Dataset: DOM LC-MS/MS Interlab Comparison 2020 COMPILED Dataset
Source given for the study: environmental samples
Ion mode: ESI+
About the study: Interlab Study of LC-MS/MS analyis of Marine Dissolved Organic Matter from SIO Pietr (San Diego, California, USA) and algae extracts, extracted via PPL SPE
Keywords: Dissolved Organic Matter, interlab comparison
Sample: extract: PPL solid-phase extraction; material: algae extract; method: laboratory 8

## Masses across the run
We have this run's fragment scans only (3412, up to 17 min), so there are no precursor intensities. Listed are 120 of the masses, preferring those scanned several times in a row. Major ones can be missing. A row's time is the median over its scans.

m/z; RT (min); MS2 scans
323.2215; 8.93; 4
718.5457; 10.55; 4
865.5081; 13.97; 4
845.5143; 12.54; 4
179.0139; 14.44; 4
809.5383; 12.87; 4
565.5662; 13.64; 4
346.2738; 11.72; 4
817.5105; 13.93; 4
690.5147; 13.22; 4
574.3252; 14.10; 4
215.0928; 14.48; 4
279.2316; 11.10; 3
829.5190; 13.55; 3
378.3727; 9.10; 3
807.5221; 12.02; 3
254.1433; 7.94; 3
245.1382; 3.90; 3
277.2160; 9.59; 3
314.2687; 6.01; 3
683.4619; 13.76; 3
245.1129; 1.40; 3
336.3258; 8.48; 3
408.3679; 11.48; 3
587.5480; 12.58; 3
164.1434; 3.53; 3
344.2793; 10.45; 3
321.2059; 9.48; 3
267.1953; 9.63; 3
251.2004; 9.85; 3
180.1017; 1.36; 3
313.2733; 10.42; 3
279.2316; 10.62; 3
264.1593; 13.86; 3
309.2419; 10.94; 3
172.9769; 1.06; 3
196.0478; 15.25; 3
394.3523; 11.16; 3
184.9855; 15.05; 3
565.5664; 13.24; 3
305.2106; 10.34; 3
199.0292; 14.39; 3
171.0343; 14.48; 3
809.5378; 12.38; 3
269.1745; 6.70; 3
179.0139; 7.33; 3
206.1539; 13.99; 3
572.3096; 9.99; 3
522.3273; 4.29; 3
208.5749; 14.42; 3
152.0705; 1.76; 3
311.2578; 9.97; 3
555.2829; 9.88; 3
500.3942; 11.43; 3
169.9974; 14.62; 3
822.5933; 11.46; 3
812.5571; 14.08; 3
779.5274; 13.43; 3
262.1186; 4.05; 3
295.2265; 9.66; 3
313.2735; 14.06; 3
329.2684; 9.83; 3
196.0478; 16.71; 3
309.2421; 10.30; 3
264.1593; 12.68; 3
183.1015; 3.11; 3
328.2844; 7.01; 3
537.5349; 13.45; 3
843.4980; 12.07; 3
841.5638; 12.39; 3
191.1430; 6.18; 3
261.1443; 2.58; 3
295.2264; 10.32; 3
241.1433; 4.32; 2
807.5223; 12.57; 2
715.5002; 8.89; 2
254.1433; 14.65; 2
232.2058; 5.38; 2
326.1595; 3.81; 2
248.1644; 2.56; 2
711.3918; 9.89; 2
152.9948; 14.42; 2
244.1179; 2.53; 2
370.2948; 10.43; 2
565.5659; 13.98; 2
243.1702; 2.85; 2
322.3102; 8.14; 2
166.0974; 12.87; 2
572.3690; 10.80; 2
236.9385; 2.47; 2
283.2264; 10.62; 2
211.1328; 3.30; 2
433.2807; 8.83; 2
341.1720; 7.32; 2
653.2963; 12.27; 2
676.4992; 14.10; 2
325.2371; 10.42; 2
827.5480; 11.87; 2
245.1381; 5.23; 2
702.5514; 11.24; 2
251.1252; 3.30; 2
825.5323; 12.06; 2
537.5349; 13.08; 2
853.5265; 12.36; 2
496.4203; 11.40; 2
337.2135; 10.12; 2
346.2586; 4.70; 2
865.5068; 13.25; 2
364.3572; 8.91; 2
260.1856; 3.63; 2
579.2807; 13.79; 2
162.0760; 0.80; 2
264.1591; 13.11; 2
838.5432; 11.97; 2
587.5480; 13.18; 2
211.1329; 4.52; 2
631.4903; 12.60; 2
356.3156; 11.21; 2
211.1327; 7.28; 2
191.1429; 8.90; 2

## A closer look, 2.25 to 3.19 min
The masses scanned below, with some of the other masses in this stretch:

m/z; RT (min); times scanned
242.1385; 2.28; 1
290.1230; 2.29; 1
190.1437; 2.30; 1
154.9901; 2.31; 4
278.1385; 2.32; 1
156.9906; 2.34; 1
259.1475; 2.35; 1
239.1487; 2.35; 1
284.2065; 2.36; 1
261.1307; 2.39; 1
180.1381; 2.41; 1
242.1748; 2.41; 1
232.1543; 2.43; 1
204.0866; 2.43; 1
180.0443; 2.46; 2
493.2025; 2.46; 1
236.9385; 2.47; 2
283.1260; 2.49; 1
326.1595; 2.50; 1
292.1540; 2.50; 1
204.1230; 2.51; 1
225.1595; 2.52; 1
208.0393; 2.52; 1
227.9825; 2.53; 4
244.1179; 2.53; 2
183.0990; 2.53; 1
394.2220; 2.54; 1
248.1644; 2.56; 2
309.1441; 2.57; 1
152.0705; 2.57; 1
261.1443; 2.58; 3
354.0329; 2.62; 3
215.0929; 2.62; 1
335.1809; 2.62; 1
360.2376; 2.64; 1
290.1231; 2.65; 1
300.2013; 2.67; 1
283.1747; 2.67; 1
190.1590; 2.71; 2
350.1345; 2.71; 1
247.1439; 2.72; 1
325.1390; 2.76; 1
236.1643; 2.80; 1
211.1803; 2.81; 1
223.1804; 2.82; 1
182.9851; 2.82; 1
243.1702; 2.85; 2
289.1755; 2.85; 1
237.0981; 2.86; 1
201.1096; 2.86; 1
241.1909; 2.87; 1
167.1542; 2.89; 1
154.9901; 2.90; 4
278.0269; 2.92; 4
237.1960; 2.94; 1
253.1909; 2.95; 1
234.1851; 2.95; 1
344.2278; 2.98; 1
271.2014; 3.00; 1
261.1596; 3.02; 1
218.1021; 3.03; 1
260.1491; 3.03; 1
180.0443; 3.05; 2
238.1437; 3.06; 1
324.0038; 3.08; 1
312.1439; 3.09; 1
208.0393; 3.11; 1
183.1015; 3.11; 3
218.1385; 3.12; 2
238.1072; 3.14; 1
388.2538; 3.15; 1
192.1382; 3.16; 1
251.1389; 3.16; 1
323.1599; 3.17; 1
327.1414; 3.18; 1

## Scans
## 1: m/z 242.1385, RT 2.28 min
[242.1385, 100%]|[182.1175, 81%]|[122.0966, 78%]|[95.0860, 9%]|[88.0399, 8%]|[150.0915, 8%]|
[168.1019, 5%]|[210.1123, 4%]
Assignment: [M+H]+ of C12H19NO4; a weak lead is C=C(C)C1CNC(C(=O)OC)C1CC(=O)OC or something close to it. Confidence 0.51.
Fragment ions: 242.1385 = C12H20NO4+ (precursor) | 210.1123 = C11H16NO3+ | 182.1175 = C10H16NO2+ | 168.1019 = C9H14NO2+ | 150.0915 = C9H12NO+ | 122.0966 = C8H12N+ | 95.0860 = C7H11+ | 88.0399 = C3H6NO2+
Ranked candidates for C12H19NO4 [M+H]+: 37% C=C(C)C1CNC(C(=O)OC)C1CC(=O)OC | 63% not listed

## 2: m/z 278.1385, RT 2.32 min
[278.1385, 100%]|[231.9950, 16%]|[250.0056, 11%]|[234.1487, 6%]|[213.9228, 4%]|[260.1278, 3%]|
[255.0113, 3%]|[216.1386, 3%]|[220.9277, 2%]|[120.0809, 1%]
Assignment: Ion formula probably C15H20NO4+. A better scan would help confirm this.

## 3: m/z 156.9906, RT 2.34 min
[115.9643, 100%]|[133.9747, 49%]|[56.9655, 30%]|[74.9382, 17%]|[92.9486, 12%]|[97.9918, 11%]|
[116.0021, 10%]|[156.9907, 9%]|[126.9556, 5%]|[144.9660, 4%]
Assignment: Likely inorganic or metal-containing ion. Confidence 0.80.

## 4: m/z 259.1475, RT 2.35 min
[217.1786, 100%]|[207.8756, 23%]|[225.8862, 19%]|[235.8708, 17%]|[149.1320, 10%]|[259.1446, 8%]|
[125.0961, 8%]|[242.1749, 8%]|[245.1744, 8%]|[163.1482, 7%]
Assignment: Fragments with one fitting formula: 163.1482 C12H19+, 125.0961 C8H13O+. No confident formula. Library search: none.

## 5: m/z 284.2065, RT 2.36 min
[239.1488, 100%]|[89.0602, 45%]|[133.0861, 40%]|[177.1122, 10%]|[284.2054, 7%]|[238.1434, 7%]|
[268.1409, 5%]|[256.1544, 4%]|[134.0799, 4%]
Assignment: Tentatively 3,6,9,12,15-Pentaoxaheptadecan-1-ol, CCOCCOCCOCCOCCOCCO (C12H26O6, [M+NH4]+). Confidence 0.53. Likely class: Organooxygen compounds.
Fragment ions: 284.2054 = C12H30NO6+ (precursor) | 239.1488 = C10H23O6+ | 133.0861 = C6H13O3+ | 89.0602 = C4H9O2+
Ranked candidates for C12H26O6 [M+NH4]+: 53% 3,6,9,12,15-Pentaoxaheptadecan-1-ol, CCOCCOCCOCCOCCOCCO | 47% not listed

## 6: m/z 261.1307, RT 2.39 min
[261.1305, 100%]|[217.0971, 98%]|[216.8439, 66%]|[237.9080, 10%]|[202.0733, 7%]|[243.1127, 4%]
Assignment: Ion formula C10H22NaO6+; adduct and structure open. This ion alone may not settle the call. Much of the strong signal is not assigned to this ion.

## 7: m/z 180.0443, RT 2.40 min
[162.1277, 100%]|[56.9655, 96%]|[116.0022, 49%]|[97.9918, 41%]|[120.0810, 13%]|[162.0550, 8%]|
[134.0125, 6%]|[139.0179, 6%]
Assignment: Reads as calcium adduct ion (CaC6H10N3O+). Confidence 0.77.

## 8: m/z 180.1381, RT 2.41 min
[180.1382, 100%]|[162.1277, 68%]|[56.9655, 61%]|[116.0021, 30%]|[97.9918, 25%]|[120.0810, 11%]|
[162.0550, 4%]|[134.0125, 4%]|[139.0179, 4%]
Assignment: Ion formula C11H18NO+; adduct and structure open.

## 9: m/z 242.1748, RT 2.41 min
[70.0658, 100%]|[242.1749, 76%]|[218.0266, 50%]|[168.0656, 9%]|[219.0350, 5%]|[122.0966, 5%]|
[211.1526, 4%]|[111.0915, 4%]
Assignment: C13H24NO3+; most likely C13H23NO3 as [M+H]+. No structure assigned. Confidence 0.71.
Fragment ions: 242.1749 = C13H24NO3+ (precursor) | 122.0966 = C8H12N+ | 70.0658 = C4H8N+

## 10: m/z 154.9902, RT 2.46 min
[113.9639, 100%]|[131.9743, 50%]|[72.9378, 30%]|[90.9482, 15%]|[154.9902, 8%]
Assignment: Likely inorganic or metal-containing ion. Confidence 0.80.

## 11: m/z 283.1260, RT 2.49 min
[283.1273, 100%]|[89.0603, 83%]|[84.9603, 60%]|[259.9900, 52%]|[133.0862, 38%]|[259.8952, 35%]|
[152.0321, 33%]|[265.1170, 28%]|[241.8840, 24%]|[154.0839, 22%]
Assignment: Ion formula C11H20N2NaO5+; adduct and structure open. A better scan would help confirm this.

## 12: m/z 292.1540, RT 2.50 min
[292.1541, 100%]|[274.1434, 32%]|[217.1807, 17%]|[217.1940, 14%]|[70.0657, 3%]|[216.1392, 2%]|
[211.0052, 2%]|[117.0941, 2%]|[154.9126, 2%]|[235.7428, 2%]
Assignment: Ion formula probably C16H22NO4+. Confidence 0.57.
Fragment ions: 292.1541 = C16H22NO4+ (precursor) | 274.1434 = C16H20NO3+ | 216.1392 = C14H18NO+ | 70.0657 = C4H8N+

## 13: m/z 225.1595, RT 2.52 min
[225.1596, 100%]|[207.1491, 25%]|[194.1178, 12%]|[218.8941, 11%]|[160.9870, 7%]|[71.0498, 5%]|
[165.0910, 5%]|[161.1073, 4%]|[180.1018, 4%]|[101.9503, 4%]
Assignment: Ion formula C12H21N2O2+; adduct and structure open. Confidence 0.93.
Fragment ions: 225.1596 = C12H21N2O2+ (precursor) | 207.1491 = C12H19N2O+ | 194.1178 = C11H16NO2+ | 180.1018 = C10H14NO2+ | 165.0910 = C10H13O2+ | 161.1073 = C10H13N2+ | 71.0498 = C4H7O+

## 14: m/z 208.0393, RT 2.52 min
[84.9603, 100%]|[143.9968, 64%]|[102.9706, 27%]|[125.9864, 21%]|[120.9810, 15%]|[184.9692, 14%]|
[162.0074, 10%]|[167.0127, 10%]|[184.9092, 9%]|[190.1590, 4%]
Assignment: Reads as calcium adduct ion (CaC7H10N3O2+). Confidence 0.80.

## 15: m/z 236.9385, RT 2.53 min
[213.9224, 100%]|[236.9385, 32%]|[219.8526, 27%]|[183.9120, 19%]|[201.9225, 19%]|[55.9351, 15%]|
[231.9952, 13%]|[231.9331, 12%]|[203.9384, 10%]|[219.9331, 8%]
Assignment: Likely inorganic or metal-containing ion. Confidence 0.80.

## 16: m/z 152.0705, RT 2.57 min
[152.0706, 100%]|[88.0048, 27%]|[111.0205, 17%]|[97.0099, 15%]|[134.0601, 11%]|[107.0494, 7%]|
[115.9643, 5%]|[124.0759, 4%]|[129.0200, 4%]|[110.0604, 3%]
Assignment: Ion formula C8H10NO2+; adduct and structure open.

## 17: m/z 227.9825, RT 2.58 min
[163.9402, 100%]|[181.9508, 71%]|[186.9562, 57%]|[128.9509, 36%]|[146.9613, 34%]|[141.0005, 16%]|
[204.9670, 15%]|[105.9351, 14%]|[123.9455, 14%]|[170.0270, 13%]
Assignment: Likely inorganic or metal-containing ion. Confidence 0.80.

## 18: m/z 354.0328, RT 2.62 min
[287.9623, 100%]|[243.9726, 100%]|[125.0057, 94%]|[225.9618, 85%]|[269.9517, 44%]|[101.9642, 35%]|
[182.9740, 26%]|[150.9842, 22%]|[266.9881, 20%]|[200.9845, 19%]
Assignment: Likely inorganic or metal-containing ion. Confidence 0.80.

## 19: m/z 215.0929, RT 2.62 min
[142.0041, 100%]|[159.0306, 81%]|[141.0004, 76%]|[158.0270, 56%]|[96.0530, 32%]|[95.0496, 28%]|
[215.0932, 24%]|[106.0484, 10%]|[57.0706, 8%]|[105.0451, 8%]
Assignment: Mass differences fit C4H8 to 159.0306. Fragments with one fitting formula: 105.0451 C6H5N2+, 95.0496 C6H7O+. No confident formula. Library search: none.

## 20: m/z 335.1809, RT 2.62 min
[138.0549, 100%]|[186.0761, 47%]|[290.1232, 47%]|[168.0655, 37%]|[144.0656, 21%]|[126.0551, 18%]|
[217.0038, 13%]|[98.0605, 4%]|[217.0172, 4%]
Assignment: Ion formula probably C14H27N2O7+. Confidence 0.77. Likely class: Organooxygen compounds.
Fragment ions: 290.1232 = C12H20NO7+ | 186.0761 = C8H12NO4+ | 168.0655 = C8H10NO3+ | 144.0656 = C6H10NO3+ | 138.0549 = C7H8NO2+ | 126.0551 = C6H8NO2+ | 98.0605 = C5H8NO+

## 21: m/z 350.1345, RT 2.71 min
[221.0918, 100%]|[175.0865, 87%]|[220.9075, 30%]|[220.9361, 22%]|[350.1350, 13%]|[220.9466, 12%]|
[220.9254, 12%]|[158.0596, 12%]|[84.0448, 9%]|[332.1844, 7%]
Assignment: Ion formula probably C16H20N3O6+. This ion alone may not settle the call. Confidence 0.74.
Fragment ions: 350.1350 = C16H20N3O6+ (precursor) | 221.0918 = C11H13N2O3+ | 175.0865 = C10H11N2O+ | 158.0596 = C10H8NO+ | 84.0448 = C4H6NO+

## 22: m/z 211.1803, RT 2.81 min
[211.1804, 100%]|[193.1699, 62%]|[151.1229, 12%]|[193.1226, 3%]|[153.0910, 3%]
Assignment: C12H23N2O+; most likely C12H22N2O as [M+H]+. No structure assigned. Confidence 0.84.
Fragment ions: 211.1804 = C12H23N2O+ (precursor) | 193.1699 = C12H21N2+ | 151.1229 = C9H15N2+

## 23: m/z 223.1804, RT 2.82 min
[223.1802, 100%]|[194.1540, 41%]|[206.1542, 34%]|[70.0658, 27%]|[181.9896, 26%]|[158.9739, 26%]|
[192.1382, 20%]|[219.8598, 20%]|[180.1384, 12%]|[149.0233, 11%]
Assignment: C13H23N2O+; most likely C13H22N2O as [M+H]+. No structure assigned. Confidence 0.93.
Fragment ions: 223.1802 = C13H23N2O+ (precursor) | 206.1542 = C13H20NO+ | 194.1540 = C12H20NO+ | 192.1382 = C12H18NO+ | 180.1384 = C11H18NO+ | 70.0658 = C4H8N+

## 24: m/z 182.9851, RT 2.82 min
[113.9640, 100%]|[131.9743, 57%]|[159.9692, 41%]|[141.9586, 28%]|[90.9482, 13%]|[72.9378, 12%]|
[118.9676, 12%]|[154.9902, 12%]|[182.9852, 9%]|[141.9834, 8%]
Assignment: Likely inorganic or metal-containing ion. Confidence 0.80.

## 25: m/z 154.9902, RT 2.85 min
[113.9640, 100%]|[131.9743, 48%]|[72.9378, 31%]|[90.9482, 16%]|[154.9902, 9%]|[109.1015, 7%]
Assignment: Likely inorganic or metal-containing ion. Confidence 0.80.

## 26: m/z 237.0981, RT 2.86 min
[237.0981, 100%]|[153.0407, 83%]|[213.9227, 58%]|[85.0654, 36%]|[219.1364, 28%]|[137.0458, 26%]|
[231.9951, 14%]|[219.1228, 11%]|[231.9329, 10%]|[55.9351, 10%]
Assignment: Fragments with one fitting formula: 137.0458 C5H5N4O+, 85.0654 C5H9O+. No confident formula. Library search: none.

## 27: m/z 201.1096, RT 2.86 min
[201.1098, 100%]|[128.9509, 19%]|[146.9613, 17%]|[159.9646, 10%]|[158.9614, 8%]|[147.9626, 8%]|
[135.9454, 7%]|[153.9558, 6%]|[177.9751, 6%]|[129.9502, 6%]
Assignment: Ion formula C8H18NaO4+; adduct and structure open. This ion alone may not settle the call.

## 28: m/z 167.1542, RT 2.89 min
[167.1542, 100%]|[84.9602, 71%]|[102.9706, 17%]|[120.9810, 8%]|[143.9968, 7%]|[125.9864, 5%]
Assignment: Ion formula probably C10H19N2+. This ion alone may not settle the call.

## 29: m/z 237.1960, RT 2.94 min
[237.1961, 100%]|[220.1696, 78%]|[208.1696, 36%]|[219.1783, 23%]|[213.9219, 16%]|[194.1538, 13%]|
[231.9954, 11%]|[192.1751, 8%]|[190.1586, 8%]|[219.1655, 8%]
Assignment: Ion formula probably C14H25N2O+. Confidence 0.65.
Fragment ions: 237.1961 = C14H25N2O+ (precursor) | 220.1696 = C14H22NO+ | 208.1696 = C13H22NO+ | 194.1538 = C12H20NO+ | 192.1751 = C13H22N+ | 190.1586 = C13H20N+

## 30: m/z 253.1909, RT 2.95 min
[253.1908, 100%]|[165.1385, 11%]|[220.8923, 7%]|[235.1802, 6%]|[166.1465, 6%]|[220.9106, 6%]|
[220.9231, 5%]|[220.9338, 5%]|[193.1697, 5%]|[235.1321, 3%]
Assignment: Ion formula probably C14H25N2O2+.

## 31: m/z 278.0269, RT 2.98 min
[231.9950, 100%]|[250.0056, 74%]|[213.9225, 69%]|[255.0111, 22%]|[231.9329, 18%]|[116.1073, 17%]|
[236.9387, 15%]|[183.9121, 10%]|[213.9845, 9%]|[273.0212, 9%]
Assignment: Likely metal adduct ion. Confidence 0.59.

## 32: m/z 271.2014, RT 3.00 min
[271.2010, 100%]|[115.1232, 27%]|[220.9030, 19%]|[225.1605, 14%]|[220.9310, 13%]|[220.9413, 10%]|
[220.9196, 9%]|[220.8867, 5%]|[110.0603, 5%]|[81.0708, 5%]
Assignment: Ion formula probably C14H27N2O3+. This ion alone may not settle the call.

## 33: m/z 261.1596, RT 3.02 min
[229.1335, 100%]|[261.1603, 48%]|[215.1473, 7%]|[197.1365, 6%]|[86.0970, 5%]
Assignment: C15H21N2O2+; most likely C15H20N2O2 as [M+H]+. No structure assigned. Confidence 0.72.
Fragment ions: 261.1603 = C15H21N2O2+ (precursor) | 229.1335 = C14H17N2O+ | 86.0970 = C5H12N+

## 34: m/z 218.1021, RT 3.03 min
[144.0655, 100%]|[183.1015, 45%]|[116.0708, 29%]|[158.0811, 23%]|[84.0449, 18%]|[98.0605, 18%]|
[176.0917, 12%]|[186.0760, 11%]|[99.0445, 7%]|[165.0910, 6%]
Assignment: [M+H]+ of C9H15NO5; a weak lead is 2-(butanoylamino)pentanedioic acid, CCCC(=O)NC(CCC(=O)O)C(=O)O or something close to it. Confidence 0.61. Likely class: Carboxylic acids and derivatives.
Fragment ions: 186.0760 = C8H12NO4+ | 176.0917 = C7H14NO4+ | 158.0811 = C7H12NO3+ | 144.0655 = C6H10NO3+ | 116.0708 = C5H10NO2+ | 99.0445 = C5H7O2+ | 98.0605 = C5H8NO+ | 84.0449 = C4H6NO+

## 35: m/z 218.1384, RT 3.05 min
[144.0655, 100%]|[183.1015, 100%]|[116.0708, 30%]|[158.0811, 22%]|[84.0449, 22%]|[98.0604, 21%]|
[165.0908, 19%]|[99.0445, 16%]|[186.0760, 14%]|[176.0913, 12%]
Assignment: Ion formula C10H20NO4+; adduct and structure open. A better scan would help confirm this. Confidence 0.98.
Fragment ions: 183.1015 = C10H15O3+ | 176.0913 = C7H14NO4+ | 165.0908 = C10H13O2+ | 158.0811 = C7H12NO3+ | 144.0655 = C6H10NO3+ | 116.0708 = C5H10NO2+ | 99.0445 = C5H7O2+ | 98.0604 = C5H8NO+ | 84.0449 = C4H6NO+

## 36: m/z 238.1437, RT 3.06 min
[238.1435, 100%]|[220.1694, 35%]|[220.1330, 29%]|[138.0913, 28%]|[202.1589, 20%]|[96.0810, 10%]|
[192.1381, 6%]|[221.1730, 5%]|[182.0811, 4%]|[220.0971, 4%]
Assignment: Ion formula probably C13H20NO3+. Confidence 0.65.
Fragment ions: 238.1435 = C13H20NO3+ (precursor) | 220.1330 = C13H18NO2+ | 192.1381 = C12H18NO+ | 182.0811 = C9H12NO3+ | 138.0913 = C8H12NO+ | 96.0810 = C6H10N+

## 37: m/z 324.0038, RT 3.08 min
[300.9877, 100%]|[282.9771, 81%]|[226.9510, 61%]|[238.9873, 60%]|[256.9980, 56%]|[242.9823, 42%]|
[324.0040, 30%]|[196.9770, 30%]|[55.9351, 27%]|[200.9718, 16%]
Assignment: Likely inorganic or metal-containing ion. Confidence 0.80.

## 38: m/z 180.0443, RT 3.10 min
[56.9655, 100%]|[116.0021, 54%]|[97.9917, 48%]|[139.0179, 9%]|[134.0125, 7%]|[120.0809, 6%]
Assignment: Reads as calcium adduct ion (CaC6H10N3O+). Confidence 0.77.

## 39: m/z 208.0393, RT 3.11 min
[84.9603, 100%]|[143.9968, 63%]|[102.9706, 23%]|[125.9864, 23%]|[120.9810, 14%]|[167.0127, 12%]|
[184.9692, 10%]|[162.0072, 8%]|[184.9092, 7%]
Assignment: Reads as calcium adduct ion (CaC7H10N3O2+). Confidence 0.80.

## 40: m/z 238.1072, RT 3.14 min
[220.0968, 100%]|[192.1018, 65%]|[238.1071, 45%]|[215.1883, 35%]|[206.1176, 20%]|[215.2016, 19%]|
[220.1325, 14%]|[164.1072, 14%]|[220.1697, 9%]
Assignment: C12H16NO4+; most likely C12H15NO4 as [M+H]+. No structure assigned. Confidence 0.95.
Fragment ions: 238.1071 = C12H16NO4+ (precursor) | 220.0968 = C12H14NO3+ | 192.1018 = C11H14NO2+ | 164.1072 = C10H14NO+

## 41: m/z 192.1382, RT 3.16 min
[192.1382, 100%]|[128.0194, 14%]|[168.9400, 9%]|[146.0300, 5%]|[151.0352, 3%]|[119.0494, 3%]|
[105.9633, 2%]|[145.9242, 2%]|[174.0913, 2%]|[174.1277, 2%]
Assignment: Ion formula probably C12H18NO+. This ion alone may not settle the call.

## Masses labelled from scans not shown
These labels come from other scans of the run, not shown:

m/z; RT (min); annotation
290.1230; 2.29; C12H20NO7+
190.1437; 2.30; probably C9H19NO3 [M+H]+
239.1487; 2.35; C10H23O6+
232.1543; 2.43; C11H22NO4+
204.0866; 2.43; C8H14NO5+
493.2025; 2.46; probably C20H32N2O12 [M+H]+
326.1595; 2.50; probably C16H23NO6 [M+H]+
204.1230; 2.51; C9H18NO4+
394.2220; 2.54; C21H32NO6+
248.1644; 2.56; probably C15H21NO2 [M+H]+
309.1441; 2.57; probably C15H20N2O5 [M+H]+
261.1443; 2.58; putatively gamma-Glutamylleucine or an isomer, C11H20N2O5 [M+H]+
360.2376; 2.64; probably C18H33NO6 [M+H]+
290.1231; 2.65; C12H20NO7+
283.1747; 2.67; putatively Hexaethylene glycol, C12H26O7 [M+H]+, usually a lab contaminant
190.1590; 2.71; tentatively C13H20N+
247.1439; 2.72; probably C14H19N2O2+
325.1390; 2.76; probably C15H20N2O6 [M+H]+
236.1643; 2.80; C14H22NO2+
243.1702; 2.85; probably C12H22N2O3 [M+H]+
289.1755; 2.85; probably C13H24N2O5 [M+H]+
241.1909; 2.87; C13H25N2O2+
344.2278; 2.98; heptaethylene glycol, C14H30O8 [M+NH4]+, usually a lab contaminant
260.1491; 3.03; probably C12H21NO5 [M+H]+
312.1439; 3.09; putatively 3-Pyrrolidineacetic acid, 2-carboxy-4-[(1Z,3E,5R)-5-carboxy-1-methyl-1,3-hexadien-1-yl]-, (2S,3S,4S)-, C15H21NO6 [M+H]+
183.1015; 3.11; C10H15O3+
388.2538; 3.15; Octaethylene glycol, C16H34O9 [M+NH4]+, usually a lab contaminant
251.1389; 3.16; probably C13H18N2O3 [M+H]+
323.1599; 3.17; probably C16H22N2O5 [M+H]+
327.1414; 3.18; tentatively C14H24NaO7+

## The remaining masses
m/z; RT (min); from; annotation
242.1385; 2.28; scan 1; tentatively C=C(C)C1CNC(C(=O)OC)C1CC(=O)OC or an isomer, C12H19NO4 [M+H]+
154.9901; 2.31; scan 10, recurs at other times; probably an inorganic or metal-containing ion (perhaps background, or a peak's tail)
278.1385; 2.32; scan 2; tentatively C15H20NO4+
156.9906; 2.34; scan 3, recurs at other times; probably an inorganic or metal-containing ion (perhaps background, or a peak's tail)
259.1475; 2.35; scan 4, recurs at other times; unknown (perhaps background, or a peak's tail)
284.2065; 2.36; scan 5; tentatively 3,6,9,12,15-Pentaoxaheptadecan-1-ol, C12H26O6 [M+NH4]+, usually a lab contaminant
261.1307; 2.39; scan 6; probably C10H22NaO6+ (the spectrum may be mixed)
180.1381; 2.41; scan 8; probably C11H18NO+
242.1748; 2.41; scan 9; probably C13H23NO3 [M+H]+
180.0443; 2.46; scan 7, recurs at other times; probably a calcium adduct ion (perhaps background, or a peak's tail)
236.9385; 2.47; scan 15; probably an inorganic or metal-containing ion
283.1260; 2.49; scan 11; probably C11H20N2NaO5+
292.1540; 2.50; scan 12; tentatively C16H22NO4+
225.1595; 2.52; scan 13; C12H21N2O2+
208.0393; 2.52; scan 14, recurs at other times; probably a calcium adduct ion (perhaps background, or a peak's tail)
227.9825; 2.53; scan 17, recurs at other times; probably an inorganic or metal-containing ion (perhaps background, or a peak's tail)
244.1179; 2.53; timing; probably [M+H-NH3]+ of the molecule that gives 261.1443 (putatively gamma-Glutamylleucine or an isomer)
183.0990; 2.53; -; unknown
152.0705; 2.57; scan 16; probably C8H10NO2+
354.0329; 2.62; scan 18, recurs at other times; probably an inorganic or metal-containing ion (perhaps background, or a peak's tail)
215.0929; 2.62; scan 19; unknown
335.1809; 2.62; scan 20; tentatively C14H27N2O7+
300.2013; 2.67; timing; probably [M+NH4]+ of the molecule that gives 283.1747 (putatively Hexaethylene glycol), usually a lab contaminant
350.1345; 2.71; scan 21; tentatively C16H20N3O6+
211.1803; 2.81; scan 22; probably C12H22N2O [M+H]+
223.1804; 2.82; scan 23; probably C13H22N2O [M+H]+
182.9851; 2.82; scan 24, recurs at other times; probably an inorganic or metal-containing ion (perhaps background, or a peak's tail)
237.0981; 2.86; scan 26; unknown
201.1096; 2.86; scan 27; probably C8H18NaO4+
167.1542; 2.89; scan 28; tentatively C10H19N2+
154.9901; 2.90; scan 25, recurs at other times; probably an inorganic or metal-containing ion (perhaps background, or a peak's tail)
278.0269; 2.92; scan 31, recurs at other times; probably a metal adduct ion (perhaps background, or a peak's tail)
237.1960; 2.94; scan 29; tentatively C14H25N2O+
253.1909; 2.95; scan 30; tentatively C14H25N2O2+
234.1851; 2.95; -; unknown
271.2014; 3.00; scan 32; tentatively C14H27N2O3+
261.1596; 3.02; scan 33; probably C15H20N2O2 [M+H]+
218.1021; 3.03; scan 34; tentatively 2-(butanoylamino)pentanedioic acid or an isomer, C9H15NO5 [M+H]+
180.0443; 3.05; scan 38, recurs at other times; probably a calcium adduct ion (perhaps background, or a peak's tail)
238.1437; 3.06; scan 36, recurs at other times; tentatively C13H20NO3+ (perhaps background, or a peak's tail)
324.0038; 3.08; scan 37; probably an inorganic or metal-containing ion
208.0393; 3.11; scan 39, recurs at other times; probably a calcium adduct ion (perhaps background, or a peak's tail)
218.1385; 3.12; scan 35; probably C10H20NO4+
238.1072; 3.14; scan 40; probably C12H15NO4 [M+H]+
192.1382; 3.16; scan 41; tentatively C12H18NO+

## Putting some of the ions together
- At 2.58 min, 2 masses probably come from one molecule, putatively gamma-Glutamylleucine or an isomer (C11H20N2O5): 261.1443 [M+H]+ and 244.1179 [M+H-NH3]+.
- At 2.67 min, 2 masses probably come from one molecule, putatively Hexaethylene glycol (C12H26O7), usually a lab contaminant: 283.1747 [M+H]+ and 300.2013 [M+NH4]+.